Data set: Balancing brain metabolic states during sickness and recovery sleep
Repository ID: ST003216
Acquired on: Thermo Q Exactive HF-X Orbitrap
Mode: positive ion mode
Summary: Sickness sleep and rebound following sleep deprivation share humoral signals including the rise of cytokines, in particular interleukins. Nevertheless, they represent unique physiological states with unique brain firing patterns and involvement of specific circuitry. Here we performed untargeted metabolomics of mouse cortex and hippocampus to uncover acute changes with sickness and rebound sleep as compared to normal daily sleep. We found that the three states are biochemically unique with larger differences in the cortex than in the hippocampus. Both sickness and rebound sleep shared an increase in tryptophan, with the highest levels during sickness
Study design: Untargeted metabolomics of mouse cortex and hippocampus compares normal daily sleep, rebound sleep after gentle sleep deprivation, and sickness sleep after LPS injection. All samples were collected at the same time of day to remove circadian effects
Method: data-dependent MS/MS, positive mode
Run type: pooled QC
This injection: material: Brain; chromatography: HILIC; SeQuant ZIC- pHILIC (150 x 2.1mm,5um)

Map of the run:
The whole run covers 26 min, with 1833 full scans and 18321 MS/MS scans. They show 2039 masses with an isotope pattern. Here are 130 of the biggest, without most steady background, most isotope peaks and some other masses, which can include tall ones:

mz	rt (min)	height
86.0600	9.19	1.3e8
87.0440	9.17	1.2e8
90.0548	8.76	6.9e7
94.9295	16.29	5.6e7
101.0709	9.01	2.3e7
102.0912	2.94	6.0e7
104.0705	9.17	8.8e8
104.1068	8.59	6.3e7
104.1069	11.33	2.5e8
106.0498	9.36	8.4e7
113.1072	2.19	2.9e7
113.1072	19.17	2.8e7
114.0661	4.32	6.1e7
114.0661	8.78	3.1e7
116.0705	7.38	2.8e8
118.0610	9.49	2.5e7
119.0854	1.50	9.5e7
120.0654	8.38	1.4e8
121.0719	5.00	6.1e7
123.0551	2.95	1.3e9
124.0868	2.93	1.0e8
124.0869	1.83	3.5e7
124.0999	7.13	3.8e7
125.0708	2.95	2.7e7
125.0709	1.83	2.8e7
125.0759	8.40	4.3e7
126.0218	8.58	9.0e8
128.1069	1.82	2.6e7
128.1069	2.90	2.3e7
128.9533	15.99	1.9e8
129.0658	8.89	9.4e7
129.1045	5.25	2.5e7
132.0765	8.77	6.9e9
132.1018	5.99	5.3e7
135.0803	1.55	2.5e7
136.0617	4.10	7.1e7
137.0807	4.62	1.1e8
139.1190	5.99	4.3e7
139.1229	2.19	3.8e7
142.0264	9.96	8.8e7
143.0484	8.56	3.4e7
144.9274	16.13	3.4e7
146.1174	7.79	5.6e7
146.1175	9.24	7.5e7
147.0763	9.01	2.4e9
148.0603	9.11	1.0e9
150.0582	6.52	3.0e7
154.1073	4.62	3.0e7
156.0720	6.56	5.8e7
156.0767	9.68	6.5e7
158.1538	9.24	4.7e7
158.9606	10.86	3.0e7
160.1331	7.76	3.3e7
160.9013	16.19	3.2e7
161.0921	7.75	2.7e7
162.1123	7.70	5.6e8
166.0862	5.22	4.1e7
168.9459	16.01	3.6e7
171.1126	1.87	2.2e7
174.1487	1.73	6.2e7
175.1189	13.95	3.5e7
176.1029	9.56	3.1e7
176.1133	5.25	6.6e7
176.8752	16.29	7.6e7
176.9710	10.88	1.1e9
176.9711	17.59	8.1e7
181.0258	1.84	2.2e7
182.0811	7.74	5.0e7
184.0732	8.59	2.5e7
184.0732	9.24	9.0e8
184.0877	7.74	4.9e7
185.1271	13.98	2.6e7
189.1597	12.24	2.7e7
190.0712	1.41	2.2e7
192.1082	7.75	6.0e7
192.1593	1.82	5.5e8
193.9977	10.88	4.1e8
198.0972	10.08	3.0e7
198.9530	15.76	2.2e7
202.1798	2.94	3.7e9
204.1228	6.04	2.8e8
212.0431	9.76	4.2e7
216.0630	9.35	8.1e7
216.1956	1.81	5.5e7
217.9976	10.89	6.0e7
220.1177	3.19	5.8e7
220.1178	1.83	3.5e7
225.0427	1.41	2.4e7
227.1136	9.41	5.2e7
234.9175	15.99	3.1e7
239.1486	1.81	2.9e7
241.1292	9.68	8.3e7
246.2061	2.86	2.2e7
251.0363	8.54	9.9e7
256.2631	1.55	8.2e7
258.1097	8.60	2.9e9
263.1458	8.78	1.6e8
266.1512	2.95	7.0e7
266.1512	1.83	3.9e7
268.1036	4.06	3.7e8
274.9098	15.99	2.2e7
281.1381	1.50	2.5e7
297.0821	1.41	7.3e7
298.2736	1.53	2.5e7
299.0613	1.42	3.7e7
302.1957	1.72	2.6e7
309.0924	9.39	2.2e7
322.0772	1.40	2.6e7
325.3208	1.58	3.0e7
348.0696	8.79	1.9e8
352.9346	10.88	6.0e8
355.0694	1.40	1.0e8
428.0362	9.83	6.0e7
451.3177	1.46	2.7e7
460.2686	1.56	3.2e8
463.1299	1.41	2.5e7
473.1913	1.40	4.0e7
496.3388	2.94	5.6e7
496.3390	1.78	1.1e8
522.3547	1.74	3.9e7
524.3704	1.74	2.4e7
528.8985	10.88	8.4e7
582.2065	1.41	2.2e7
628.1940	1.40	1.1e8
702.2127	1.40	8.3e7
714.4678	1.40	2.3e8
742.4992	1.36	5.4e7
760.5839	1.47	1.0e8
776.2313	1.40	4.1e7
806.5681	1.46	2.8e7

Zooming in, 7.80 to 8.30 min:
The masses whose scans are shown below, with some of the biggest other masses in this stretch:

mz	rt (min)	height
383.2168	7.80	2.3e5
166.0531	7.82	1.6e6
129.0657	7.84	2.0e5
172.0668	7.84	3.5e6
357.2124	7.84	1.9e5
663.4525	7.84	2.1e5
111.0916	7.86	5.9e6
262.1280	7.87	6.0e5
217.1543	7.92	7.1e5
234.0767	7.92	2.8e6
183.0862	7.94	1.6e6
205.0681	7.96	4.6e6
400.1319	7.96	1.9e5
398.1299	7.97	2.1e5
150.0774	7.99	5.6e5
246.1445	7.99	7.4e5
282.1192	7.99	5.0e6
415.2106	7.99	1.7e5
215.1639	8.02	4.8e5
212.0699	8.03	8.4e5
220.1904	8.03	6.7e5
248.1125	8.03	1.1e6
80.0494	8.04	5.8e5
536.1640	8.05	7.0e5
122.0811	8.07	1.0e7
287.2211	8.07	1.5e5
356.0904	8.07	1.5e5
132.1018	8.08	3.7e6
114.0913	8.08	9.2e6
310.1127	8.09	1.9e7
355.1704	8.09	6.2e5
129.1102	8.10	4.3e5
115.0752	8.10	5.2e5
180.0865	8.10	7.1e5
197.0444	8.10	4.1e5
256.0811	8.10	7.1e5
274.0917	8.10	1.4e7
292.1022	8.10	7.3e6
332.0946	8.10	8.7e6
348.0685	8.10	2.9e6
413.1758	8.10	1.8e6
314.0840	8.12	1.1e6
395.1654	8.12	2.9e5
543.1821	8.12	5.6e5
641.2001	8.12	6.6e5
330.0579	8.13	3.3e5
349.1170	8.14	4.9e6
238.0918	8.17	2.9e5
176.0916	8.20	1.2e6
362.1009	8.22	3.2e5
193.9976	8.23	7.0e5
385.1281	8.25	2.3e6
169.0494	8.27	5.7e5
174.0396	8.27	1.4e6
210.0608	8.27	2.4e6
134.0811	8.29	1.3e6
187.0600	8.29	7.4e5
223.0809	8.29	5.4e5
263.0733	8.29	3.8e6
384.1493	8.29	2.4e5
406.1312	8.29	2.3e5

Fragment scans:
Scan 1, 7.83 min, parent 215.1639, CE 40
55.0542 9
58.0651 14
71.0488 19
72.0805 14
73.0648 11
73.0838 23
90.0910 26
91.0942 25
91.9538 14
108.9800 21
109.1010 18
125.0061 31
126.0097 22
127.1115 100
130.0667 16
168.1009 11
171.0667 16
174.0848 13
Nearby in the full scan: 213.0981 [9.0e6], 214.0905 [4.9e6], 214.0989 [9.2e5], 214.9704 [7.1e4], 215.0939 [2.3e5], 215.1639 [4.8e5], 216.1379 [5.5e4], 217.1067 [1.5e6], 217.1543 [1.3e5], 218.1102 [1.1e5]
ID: Tentative composition C12H23O3+. This spectrum alone may not be enough to confirm it.

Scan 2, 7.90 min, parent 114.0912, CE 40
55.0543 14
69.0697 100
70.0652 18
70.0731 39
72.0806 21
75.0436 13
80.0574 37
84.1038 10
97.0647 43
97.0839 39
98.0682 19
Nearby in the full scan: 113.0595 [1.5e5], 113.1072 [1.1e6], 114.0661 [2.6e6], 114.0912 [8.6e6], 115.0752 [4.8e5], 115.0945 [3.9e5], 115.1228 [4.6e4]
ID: Ion C6H12NO+, likely [M+H]+ of C6H11NO; structure open. Estimated probability 0.85.
Peak formulas, by exact mass: 97.0647 C6H9O+ (loss of NH3); 72.0806 C4H10N+ (loss of C2H2O); 70.0652 C4H8N+ (loss of C2H4O); 69.0697 C5H9+ (loss of CH3NO); 55.0543 C4H7+ (loss of C2H5NO)

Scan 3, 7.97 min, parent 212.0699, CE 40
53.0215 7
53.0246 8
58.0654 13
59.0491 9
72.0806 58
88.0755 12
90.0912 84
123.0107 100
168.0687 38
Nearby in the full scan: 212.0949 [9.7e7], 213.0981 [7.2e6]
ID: Candidate ion formulas, none certain: C5H14N3O4S+ 0.12. Low-mass fragments fit 90.0912 C4H12NO+, 88.0755 C4H10NO+, 72.0806 C4H10N+, 59.0491 C3H7O+, 58.0654 C3H8N+. The spectrum may be mixed.

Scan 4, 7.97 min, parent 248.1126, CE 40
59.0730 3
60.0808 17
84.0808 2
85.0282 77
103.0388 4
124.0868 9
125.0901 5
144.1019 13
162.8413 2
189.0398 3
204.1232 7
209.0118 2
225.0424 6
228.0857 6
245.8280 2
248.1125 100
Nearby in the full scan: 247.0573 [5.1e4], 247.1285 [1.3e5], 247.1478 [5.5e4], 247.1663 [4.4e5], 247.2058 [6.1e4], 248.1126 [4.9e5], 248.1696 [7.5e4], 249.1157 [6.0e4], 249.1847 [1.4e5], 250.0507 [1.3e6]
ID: CAR 3:1;O2, C10H17NO6, [M+H]+; acylcarnitine by its class-specific fragments.
Peak formulas, by exact mass: 248.1125 C10H18NO6+ (precursor); 204.1232 C9H18NO4+ (loss of CO2); 144.1019 C7H14NO2+ (loss of C3H4O4); 103.0388 C4H7O3+ (loss of C6H11NO3); 85.0282 C4H5O2+ (loss of C6H13NO4); 60.0808 C3H10N+ (loss of C7H8O6)

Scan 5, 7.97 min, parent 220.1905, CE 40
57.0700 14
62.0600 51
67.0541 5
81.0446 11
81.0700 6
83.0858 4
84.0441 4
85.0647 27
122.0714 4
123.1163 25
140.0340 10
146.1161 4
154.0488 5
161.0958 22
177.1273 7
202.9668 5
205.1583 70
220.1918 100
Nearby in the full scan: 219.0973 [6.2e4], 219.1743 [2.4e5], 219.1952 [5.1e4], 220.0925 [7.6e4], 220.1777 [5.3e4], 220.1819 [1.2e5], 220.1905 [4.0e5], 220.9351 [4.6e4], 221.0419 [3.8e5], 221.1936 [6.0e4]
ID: Tentative composition C11H26NO3+. Another ion of the same compound would help confirm this. Estimated probability 0.86.
Peak formulas, by exact mass: 220.1918 C11H26NO3+ (precursor); 123.1163 C9H15+; 85.0647 C5H9O+; 84.0441 C4H6NO+; 83.0858 C6H11+; 81.0700 C6H9+; 67.0541 C5H7+; 62.0600 C2H8NO+ (loss of C9H18O2); 57.0700 C4H9+ (loss of C7H17NO3)

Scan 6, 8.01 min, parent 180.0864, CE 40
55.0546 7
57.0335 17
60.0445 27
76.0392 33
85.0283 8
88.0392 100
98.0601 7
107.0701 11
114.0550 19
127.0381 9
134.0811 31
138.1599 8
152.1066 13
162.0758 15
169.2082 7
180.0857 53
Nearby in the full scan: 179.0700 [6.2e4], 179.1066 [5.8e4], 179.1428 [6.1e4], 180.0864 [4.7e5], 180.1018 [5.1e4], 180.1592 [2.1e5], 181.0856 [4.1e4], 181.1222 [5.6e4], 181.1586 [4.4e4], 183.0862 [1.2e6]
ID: Ion C6H14NO5+, likely [M+H]+ of C6H13NO5; structure open. Estimated probability 0.95.
Peak formulas, by exact mass: 180.0857 C6H14NO5+ (precursor); 162.0758 C6H12NO4+ (loss of H2O); 134.0811 C5H12NO3+ (loss of CH2O2); 127.0381 C6H7O3+ (loss of 2 H2O + NH3); 114.0550 C5H8NO2+; 107.0701 C4H11O3+ (loss of C2H3NO2); 98.0601 C5H8NO+; 88.0392 C3H6NO2+ (loss of C3H8O3); 85.0283 C4H5O2+; 76.0392 C2H6NO2+ (loss of C4H8O3); 60.0445 C2H6NO+ (loss of C4H8O4); 57.0335 C3H5O+ (loss of C3H9NO4); 55.0546 C4H7+ (loss of C2H7NO5)
Ranked candidates for C6H13NO5 [M+H]+: 2-(2,3,4-trihydroxybutylamino)acetic acid, O=C(O)CNCC(O)C(O)CO (0.41); Tricine, O=C(O)CNC(CO)(CO)CO (0.22); 2-amino-3-(2,3-dihydroxypropoxy)propanoic acid, NC(COCC(O)CO)C(=O)O (0.05); other (0.32)

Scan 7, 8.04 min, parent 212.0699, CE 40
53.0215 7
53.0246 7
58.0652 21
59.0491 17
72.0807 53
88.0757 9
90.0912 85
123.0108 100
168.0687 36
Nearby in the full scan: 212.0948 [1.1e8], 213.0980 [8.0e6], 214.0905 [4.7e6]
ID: Candidate ion formulas, none certain: C5H14N3O4S+ 0.13. Low-mass fragments fit 90.0912 C4H12NO+, 88.0757 C4H10NO+, 72.0807 C4H10N+, 59.0491 C3H7O+, 58.0652 C3H8N+. The spectrum may be mixed.

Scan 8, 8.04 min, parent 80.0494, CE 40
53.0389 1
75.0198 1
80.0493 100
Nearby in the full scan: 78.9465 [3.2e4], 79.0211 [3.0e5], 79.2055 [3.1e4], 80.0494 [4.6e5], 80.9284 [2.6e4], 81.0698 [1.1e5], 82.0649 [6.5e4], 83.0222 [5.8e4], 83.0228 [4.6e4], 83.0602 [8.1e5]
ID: The ion is C5H6N+. May be an in-source fragment. Estimated probability 0.98.
Peak formulas, by exact mass: 80.0493 C5H6N+ (precursor); 53.0389 C4H5+ (loss of HCN)

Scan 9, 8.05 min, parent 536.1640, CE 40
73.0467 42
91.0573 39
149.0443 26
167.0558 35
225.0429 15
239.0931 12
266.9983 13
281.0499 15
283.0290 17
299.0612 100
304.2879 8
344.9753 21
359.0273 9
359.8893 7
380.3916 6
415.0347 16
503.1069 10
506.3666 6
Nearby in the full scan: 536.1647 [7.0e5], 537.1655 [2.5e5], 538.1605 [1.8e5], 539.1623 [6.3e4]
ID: Low-mass fragments fit 167.0558 C6H7N4O2+, 149.0443 C5H9O5+.

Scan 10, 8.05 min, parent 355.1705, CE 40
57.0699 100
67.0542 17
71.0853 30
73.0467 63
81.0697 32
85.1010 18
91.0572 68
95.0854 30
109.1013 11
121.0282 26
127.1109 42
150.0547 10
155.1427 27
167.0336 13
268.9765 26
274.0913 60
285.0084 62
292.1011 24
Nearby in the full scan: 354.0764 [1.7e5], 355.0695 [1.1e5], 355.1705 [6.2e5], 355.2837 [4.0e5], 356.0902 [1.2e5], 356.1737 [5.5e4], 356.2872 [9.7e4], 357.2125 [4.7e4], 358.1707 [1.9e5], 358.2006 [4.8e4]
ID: Low-mass fragments fit 155.1427 C10H19O+, 109.1013 C8H13+, 95.0854 C7H11+, 85.1010 C6H13+, 81.0697 C6H9+, 71.0853 C5H11+, 67.0542 C5H7+, 57.0699 C4H9+.

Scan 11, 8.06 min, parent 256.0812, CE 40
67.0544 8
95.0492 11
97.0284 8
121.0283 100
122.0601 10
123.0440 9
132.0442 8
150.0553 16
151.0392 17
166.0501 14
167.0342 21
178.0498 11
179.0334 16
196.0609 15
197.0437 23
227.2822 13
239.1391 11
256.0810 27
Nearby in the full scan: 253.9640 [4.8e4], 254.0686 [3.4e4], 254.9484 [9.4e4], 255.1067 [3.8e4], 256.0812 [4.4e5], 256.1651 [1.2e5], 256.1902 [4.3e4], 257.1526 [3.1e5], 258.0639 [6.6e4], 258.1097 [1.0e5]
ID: Ion C11H14NO6+, likely [M+H-2H2O]+ of C11H17NO8; structure open. Estimated probability 0.80.
Peak formulas, by exact mass: 256.0810 C11H14NO6+ (precursor); 197.0437 C9H9O5+ (loss of C2H5NO); 196.0609 C9H10NO4+ (loss of C2H4O2); 179.0334 C9H7O4+ (loss of C2H7NO2); 178.0498 C9H8NO3+ (loss of C2H6O3); 167.0342 C8H7O4+ (loss of C3H7NO2); 166.0501 C8H8NO3+ (loss of C3H6O3); 151.0392 C8H7O3+ (loss of C3H7NO3); 150.0553 C8H8NO2+ (loss of C3H6O4); 132.0442 C8H6NO+ (loss of C3H8O5); 123.0440 C7H7O2+ (loss of C4H7NO4); 122.0601 C7H8NO+ (loss of C4H6O5); 121.0283 C7H5O2+ (loss of C4H9NO4); 97.0284 C5H5O2+ (loss of C6H9NO4); 95.0492 C6H7O+ (loss of C5H7NO5); 67.0544 C5H7+ (loss of C6H7NO6)
Ranked candidates: 5-N-Acetyl-2-deoxy-2,3-didehydro-neuraminic acid, CC(=O)NC1C(O)C=C(C(=O)O)OC1C(O)C(O)CO as [M+H-2H2O]+ (0.47); CC(=O)NC1C2CC(O)(OC1C(O)C(O)CO)C(=O)O2 as [M+H-2H2O]+ (0.11); CC(=O)NC1C=C(C(=O)O)OC(C(O)C(O)CO)C1O as [M+H-2H2O]+ (0.07); CC1=NC2C(C=C(C(=O)O)OC2C(O)C(O)CO)O1 as [M+H-H2O]+ (0.05); other (0.30)

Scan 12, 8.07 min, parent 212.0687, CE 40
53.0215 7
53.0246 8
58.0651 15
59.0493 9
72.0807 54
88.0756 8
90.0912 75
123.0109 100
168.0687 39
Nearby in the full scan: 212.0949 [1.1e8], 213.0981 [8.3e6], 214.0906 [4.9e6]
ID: Low-mass fragments fit 90.0912 C4H12NO+, 88.0756 C4H10NO+, 72.0807 C4H10N+, 59.0493 C3H7O+, 58.0651 C3H8N+. The spectrum may be mixed.

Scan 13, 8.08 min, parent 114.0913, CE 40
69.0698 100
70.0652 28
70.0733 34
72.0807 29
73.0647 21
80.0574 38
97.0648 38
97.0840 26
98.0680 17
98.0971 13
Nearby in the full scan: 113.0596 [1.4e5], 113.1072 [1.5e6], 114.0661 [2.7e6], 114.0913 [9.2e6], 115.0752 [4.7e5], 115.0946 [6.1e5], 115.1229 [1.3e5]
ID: Ion C6H12NO+, likely [M+H]+ of C6H11NO; structure open. Estimated probability 0.86.
Peak formulas, by exact mass: 97.0648 C6H9O+ (loss of NH3); 73.0647 C4H9O+ (loss of C2H3N); 72.0807 C4H10N+ (loss of C2H2O); 70.0652 C4H8N+ (loss of C2H4O); 69.0698 C5H9+ (loss of CH3NO)

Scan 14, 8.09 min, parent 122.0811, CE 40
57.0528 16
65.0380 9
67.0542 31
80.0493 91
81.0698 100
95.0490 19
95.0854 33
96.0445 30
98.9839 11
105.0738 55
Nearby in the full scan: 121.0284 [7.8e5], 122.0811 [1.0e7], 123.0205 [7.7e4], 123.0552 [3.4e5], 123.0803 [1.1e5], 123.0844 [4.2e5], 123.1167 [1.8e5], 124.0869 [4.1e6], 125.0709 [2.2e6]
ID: Tentative composition C4H12NO3+. Some main peaks are unassigned, so the spectrum may be mixed.

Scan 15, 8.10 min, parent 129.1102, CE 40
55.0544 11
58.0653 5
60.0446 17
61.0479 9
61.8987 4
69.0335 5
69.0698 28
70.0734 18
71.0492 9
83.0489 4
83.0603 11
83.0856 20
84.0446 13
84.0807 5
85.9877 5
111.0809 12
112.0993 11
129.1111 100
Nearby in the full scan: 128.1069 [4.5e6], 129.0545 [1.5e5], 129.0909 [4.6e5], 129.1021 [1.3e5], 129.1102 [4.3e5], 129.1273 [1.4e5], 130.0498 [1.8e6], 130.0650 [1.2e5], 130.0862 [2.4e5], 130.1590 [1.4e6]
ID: The ion is C7H14NO+. The selected precursor is its M+1 isotope peak. Estimated probability 0.98. The spectrum may be mixed.

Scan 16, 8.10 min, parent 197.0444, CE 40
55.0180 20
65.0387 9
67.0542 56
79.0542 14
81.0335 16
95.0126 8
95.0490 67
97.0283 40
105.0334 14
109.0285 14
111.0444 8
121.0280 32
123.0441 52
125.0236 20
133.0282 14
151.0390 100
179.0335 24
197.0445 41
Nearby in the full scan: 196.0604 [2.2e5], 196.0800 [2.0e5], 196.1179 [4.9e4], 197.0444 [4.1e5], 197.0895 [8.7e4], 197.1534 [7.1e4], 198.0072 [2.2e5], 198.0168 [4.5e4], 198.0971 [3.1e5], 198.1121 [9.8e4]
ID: Comes out with scan 11, which has this ion among its fragments, so it may be a piece broken off in the ion source. From this scan alone: The ion is C9H9O5+. May be an in-source fragment. Estimated probability 0.99.
Peak formulas, by exact mass: 197.0445 C9H9O5+ (precursor); 179.0335 C9H7O4+ (loss of H2O); 151.0390 C8H7O3+ (loss of CH2O2); 133.0282 C8H5O2+ (loss of CH2O2 + H2O); 125.0236 C6H5O3+ (loss of C3H4O2); 123.0441 C7H7O2+ (loss of C2H2O3); 121.0280 C7H5O2+ (loss of C2H4O3); 111.0444 C6H7O2+ (loss of C3H2O3); 109.0285 C6H5O2+ (loss of C3H4O3); 105.0334 C7H5O+ (loss of C2H4O4); 97.0283 C5H5O2+ (loss of C4H4O3); 95.0490 C6H7O+ (loss of C3H2O4); 95.0126 C5H3O2+ (loss of C4H6O3); 81.0335 C5H5O+ (loss of C4H4O4); 79.0542 C6H7+ (loss of C3H2O5); 67.0542 C5H7+ (loss of C4H2O5); 65.0387 C5H5+ (loss of C4H4O5); 55.0180 C3H3O+ (loss of C6H6O4)

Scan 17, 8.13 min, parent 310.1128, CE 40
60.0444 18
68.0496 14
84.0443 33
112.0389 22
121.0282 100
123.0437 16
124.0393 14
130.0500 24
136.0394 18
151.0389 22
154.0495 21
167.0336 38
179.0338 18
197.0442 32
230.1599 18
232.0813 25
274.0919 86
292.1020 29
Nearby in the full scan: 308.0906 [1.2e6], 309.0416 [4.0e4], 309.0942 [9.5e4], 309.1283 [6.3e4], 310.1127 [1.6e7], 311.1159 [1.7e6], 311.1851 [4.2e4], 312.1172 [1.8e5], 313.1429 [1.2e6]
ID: Level 2: N-acetylneuraminate | C11H19NO9 | [M+H]+ | CC(=O)NC1C(O)CC(O)(C(=O)O)OC1C(O)C(O)CO Alternative with the same formula: Aceneuramic acid (CC(=O)NC(C(O)CC(=O)C(=O)O)C(O)C(O)C(O)CO). Compound class: Organic oxygen compounds / Organooxygen compounds.
Peak formulas, by exact mass: 292.1020 C11H18NO8+ (loss of H2O); 274.0919 C11H16NO7+ (loss of 2 H2O); 232.0813 C9H14NO6+ (loss of C2H6O3); 197.0442 C9H9O5+; 179.0338 C9H7O4+; 167.0336 C8H7O4+; 154.0495 C7H8NO3+; 151.0389 C8H7O3+; 136.0394 C7H6NO2+; 130.0500 C5H8NO3+ (loss of C6H12O6); 124.0393 C6H6NO2+; 123.0437 C7H7O2+; 121.0282 C7H5O2+; 112.0389 C5H6NO2+ (loss of C6H14O7); 84.0443 C4H6NO+; 68.0496 C4H6N+; 60.0444 C2H6NO+

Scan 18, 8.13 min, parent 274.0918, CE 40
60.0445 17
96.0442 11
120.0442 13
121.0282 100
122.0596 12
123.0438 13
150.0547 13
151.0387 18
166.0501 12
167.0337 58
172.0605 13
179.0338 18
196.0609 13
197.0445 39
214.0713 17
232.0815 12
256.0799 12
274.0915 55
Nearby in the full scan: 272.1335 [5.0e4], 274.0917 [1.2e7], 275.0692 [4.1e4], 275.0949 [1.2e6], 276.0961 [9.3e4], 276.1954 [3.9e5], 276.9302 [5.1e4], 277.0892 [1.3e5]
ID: Appears at about the same time as scan 17, and the two masses fit one molecule, C11H19NO9, as [M+H]+ there and [M+H-2H2O]+ here. The ion is then C11H16NO7+.
Peak formulas, by exact mass: 274.0915 C11H16NO7+ (precursor); 232.0815 C9H14NO6+ (loss of C2H2O); 214.0713 C9H12NO5+ (loss of C2H4O2); 197.0445 C9H9O5+ (loss of C2H7NO2); 196.0609 C9H10NO4+ (loss of C2H6O3); 179.0338 C9H7O4+; 172.0605 C7H10NO4+ (loss of C4H6O3); 167.0337 C8H7O4+ (loss of C3H9NO3); 166.0501 C8H8NO3+ (loss of C3H8O4); 151.0387 C8H7O3+ (loss of C3H9NO4); 150.0547 C8H8NO2+ (loss of C3H8O5); 123.0438 C7H7O2+ (loss of C4H9NO5); 122.0596 C7H8NO+ (loss of C4H8O6); 121.0282 C7H5O2+ (loss of C4H11NO5); 120.0442 C7H6NO+ (loss of C4H10O6); 96.0442 C5H6NO+ (loss of C6H10O6); 60.0445 C2H6NO+

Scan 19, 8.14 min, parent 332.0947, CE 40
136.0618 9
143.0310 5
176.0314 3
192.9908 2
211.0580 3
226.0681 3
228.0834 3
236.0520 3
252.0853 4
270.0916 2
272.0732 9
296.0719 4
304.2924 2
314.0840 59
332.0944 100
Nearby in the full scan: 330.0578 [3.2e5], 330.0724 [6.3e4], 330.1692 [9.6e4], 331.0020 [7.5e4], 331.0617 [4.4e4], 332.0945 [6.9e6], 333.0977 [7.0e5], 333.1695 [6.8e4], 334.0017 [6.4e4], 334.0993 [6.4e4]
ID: Appears at about the same time as scan 17, and together they fit one molecule, C11H19NO9, as [M+H]+ there and [M+Na]+ here. Level 2: N-acetylneuraminate | C11H19NO9 | [M+Na]+ | OC(C(O)CO)C1OC(O)(C(=O)O)CC(O)C1NC(C)=O A positional isomer or stereoisomer could give the same spectrum. Class: Organic oxygen compounds > Organooxygen compounds.
Peak formulas, by exact mass: 332.0944 C11H19NNaO9+ (precursor); 314.0840 C11H17NNaO8+ (loss of H2O); 272.0732 C9H15NNaO7+ (loss of C2H4O2); 226.0681 C8H13NNaO5+ (loss of C3H6O4); 211.0580 C8H12NaO5+ (loss of C3H7NO4); 143.0310 C4H8NaO4+ (loss of C7H11NO5)

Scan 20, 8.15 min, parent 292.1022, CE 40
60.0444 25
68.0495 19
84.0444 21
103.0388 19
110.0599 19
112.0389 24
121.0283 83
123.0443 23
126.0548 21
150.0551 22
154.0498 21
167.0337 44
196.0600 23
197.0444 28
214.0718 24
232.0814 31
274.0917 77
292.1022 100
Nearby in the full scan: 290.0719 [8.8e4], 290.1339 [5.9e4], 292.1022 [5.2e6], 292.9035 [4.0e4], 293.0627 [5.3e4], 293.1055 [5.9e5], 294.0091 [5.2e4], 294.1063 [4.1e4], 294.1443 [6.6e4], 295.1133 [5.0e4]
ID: Elutes with scan 17, and together they fit one molecule, C11H19NO9, as [M+H]+ there and [M+H-H2O]+ here. The ion is then C11H18NO8+.
Peak formulas, by exact mass: 292.1022 C11H18NO8+ (precursor); 274.0917 C11H16NO7+ (loss of H2O); 232.0814 C9H14NO6+ (loss of C2H4O2); 197.0444 C9H9O5+; 196.0600 C9H10NO4+; 167.0337 C8H7O4+; 154.0498 C7H8NO3+ (loss of C4H10O5); 150.0551 C8H8NO2+; 126.0548 C6H8NO2+ (loss of C5H10O6); 123.0443 C7H7O2+ (loss of C4H11NO6); 121.0283 C7H5O2+; 112.0389 C5H6NO2+ (loss of C6H12O6); 110.0599 C6H8NO+ (loss of C5H10O7); 103.0388 C4H7O3+ (loss of C7H11NO5); 84.0444 C4H6NO+; 68.0495 C4H6N+; 60.0444 C2H6NO+

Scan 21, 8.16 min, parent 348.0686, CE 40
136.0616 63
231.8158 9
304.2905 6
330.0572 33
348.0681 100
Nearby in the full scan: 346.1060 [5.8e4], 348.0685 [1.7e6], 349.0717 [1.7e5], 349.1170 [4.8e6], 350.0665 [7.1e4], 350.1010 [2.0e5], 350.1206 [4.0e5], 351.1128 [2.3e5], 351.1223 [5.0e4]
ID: Appears at about the same time as scan 17, and together they fit one molecule, C11H19NO9, as [M+H]+ there and [M+K]+ here. The ion is then C11H19KNO9+.

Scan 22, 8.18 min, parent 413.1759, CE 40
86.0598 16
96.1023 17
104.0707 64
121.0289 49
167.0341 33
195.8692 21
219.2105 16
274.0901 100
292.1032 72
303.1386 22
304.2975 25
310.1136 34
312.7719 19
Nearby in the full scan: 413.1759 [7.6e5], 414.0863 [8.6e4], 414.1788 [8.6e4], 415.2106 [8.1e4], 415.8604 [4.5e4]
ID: Low-mass fragments fit 104.0707 C4H10NO2+, 86.0598 C4H8NO+.

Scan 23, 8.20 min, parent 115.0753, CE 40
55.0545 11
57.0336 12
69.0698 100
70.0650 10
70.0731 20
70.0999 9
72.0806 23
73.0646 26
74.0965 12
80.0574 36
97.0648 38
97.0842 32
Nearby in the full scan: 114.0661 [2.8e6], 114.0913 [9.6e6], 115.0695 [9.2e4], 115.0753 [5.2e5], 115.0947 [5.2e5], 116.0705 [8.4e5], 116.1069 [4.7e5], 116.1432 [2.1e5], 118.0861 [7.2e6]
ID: Losses from the precursor: H2O to 97.0648, CH2O2 to 69.0698. Low-mass fragments fit 97.0648 C6H9O+, 73.0646 C4H9O+, 70.0650 C4H8N+, 69.0698 C5H9+, 57.0336 C3H5O+, 55.0545 C4H7+. The spectrum may be mixed.

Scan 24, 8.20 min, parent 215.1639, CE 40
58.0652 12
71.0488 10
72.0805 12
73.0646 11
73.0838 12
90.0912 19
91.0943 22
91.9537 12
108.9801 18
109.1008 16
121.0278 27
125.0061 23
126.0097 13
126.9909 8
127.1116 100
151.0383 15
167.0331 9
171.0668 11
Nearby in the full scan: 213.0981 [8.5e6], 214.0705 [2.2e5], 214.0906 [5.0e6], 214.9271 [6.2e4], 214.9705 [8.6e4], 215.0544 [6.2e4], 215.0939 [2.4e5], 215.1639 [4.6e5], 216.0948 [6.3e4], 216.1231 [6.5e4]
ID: Tentative composition C12H23O3+. This spectrum alone may not be enough to confirm it. The spectrum may be mixed.

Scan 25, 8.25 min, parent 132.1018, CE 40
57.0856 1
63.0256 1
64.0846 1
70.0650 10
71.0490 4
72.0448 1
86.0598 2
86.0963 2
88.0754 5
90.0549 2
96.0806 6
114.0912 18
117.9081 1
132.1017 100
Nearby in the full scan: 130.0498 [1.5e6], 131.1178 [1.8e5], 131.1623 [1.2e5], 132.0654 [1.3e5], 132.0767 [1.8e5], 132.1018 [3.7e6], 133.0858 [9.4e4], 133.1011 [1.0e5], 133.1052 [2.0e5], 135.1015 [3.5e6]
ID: Likely 4-(2-Hydroxyethyl)morpholine, OCCN1CCOCC1 or a close isomer (C6H13NO2, [M+H]+). Estimated probability 0.72.
Peak formulas, by exact mass: 132.1017 C6H14NO2+ (precursor); 114.0912 C6H12NO+ (loss of H2O); 96.0806 C6H10N+ (loss of 2 H2O); 90.0549 C3H8NO2+ (loss of C3H6); 88.0754 C4H10NO+ (loss of C2H4O); 86.0963 C5H12N+ (loss of CH2O2); 86.0598 C4H8NO+ (loss of C2H6O); 72.0448 C3H6NO+ (loss of C3H8O); 71.0490 C4H7O+ (loss of C2H7NO); 70.0650 C4H8N+ (loss of C2H6O2)
Ranked candidates for C6H13NO2 [M+H]+: 4-(2-Hydroxyethyl)morpholine, OCCN1CCOCC1 (0.37); other (0.63)

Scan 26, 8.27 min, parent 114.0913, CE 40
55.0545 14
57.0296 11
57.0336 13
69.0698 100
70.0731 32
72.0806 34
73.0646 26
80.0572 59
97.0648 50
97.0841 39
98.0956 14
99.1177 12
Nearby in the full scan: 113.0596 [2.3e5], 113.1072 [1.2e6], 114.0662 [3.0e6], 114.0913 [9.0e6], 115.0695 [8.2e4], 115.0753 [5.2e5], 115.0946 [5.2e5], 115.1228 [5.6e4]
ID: Ion C6H12NO+, likely [M+H]+ of C6H11NO; structure open. Estimated probability 0.85.
Peak formulas, by exact mass: 97.0648 C6H9O+ (loss of NH3); 73.0646 C4H9O+ (loss of C2H3N); 72.0806 C4H10N+ (loss of C2H2O); 69.0698 C5H9+ (loss of CH3NO); 57.0336 C3H5O+ (loss of C3H7N); 55.0545 C4H7+ (loss of C2H5NO)

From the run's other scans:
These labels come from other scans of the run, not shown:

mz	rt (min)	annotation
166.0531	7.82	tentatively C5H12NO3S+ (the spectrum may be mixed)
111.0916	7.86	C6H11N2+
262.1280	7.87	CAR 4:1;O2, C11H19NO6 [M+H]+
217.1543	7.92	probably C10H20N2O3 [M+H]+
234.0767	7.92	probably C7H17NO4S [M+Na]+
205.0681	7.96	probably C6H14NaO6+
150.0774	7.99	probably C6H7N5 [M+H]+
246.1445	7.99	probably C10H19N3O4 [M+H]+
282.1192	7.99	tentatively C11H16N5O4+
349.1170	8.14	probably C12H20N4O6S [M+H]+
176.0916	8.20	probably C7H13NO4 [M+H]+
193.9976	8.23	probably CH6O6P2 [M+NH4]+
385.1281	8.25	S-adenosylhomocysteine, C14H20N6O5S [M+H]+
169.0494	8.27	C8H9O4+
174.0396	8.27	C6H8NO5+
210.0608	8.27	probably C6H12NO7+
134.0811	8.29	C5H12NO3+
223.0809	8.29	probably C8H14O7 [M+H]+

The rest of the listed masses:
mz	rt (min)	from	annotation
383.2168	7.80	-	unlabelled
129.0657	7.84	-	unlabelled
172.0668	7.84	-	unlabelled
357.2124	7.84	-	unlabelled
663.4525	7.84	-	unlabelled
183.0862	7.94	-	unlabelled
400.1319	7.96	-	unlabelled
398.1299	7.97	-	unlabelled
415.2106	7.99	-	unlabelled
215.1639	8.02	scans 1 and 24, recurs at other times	tentatively C12H23O3+ (perhaps background, or a peak's tail)
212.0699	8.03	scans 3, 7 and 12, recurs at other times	unlabelled (perhaps background, or a peak's tail)
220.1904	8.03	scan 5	tentatively C11H26NO3+
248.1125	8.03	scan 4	CAR 3:1;O2, C10H17NO6 [M+H]+
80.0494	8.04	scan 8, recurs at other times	probably C5H6N+ (perhaps background, or a peak's tail)
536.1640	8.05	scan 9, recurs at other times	unlabelled (perhaps background, or a peak's tail)
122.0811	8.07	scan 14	tentatively C4H12NO3+ (the spectrum may be mixed)
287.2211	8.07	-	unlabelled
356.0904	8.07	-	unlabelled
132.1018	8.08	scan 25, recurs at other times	likely 4-(2-Hydroxyethyl)morpholine or an isomer, C6H13NO2 [M+H]+, usually a lab contaminant (perhaps background, or a peak's tail)
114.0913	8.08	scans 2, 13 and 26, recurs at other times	probably C6H11NO [M+H]+ (perhaps background, or a peak's tail)
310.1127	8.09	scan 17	putatively N-acetylneuraminate or an isomer, C11H19NO9 [M+H]+
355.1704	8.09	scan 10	unlabelled
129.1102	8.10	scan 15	perhaps an isotope peak of C7H14NO+
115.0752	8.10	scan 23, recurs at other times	unlabelled (perhaps background, or a peak's tail)
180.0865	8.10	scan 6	probably C6H13NO5 [M+H]+
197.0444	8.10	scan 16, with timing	C9H9O5+, probably an in-source fragment of the molecule that gives 310.1127 (putatively N-acetylneuraminate or an isomer)
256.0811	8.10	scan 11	probably C11H17NO8 [M+H-2H2O]+
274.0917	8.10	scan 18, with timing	probably [M+H-2H2O]+ of the molecule that gives 310.1127 (putatively N-acetylneuraminate or an isomer)
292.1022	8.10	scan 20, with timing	probably [M+H-H2O]+ of the molecule that gives 310.1127 (putatively N-acetylneuraminate or an isomer)
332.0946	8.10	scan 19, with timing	probably [M+Na]+ of the molecule that gives 310.1127 (putatively N-acetylneuraminate or an isomer)
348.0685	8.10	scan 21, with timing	probably [M+K]+ of the molecule that gives 310.1127 (putatively N-acetylneuraminate or an isomer)
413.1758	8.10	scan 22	unlabelled
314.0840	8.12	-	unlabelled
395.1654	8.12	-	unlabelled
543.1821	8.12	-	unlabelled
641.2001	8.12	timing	probably [2M+Na]+ of the molecule that gives 310.1127 (putatively N-acetylneuraminate or an isomer)
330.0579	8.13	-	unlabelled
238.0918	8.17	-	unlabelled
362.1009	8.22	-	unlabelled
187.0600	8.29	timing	probably [M+H-2H2O]+ of the molecule that gives 223.0809 (C8H14O7)
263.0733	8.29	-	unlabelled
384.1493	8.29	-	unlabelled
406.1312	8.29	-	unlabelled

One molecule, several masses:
- At 8.09 min, 7 masses probably come from one molecule, putatively N-acetylneuraminate or an isomer (C11H19NO9): 310.1127 [M+H]+, 332.0946 [M+Na]+, 348.0685 [M+K]+, 292.1022 [M+H-H2O]+, 274.0917 [M+H-2H2O]+, 641.2001 [2M+Na]+ and 197.0444 fragment.
- At 8.29 min, 2 masses probably come from one molecule, C8H14O7: 223.0809 [M+H]+ and 187.0600 [M+H-2H2O]+.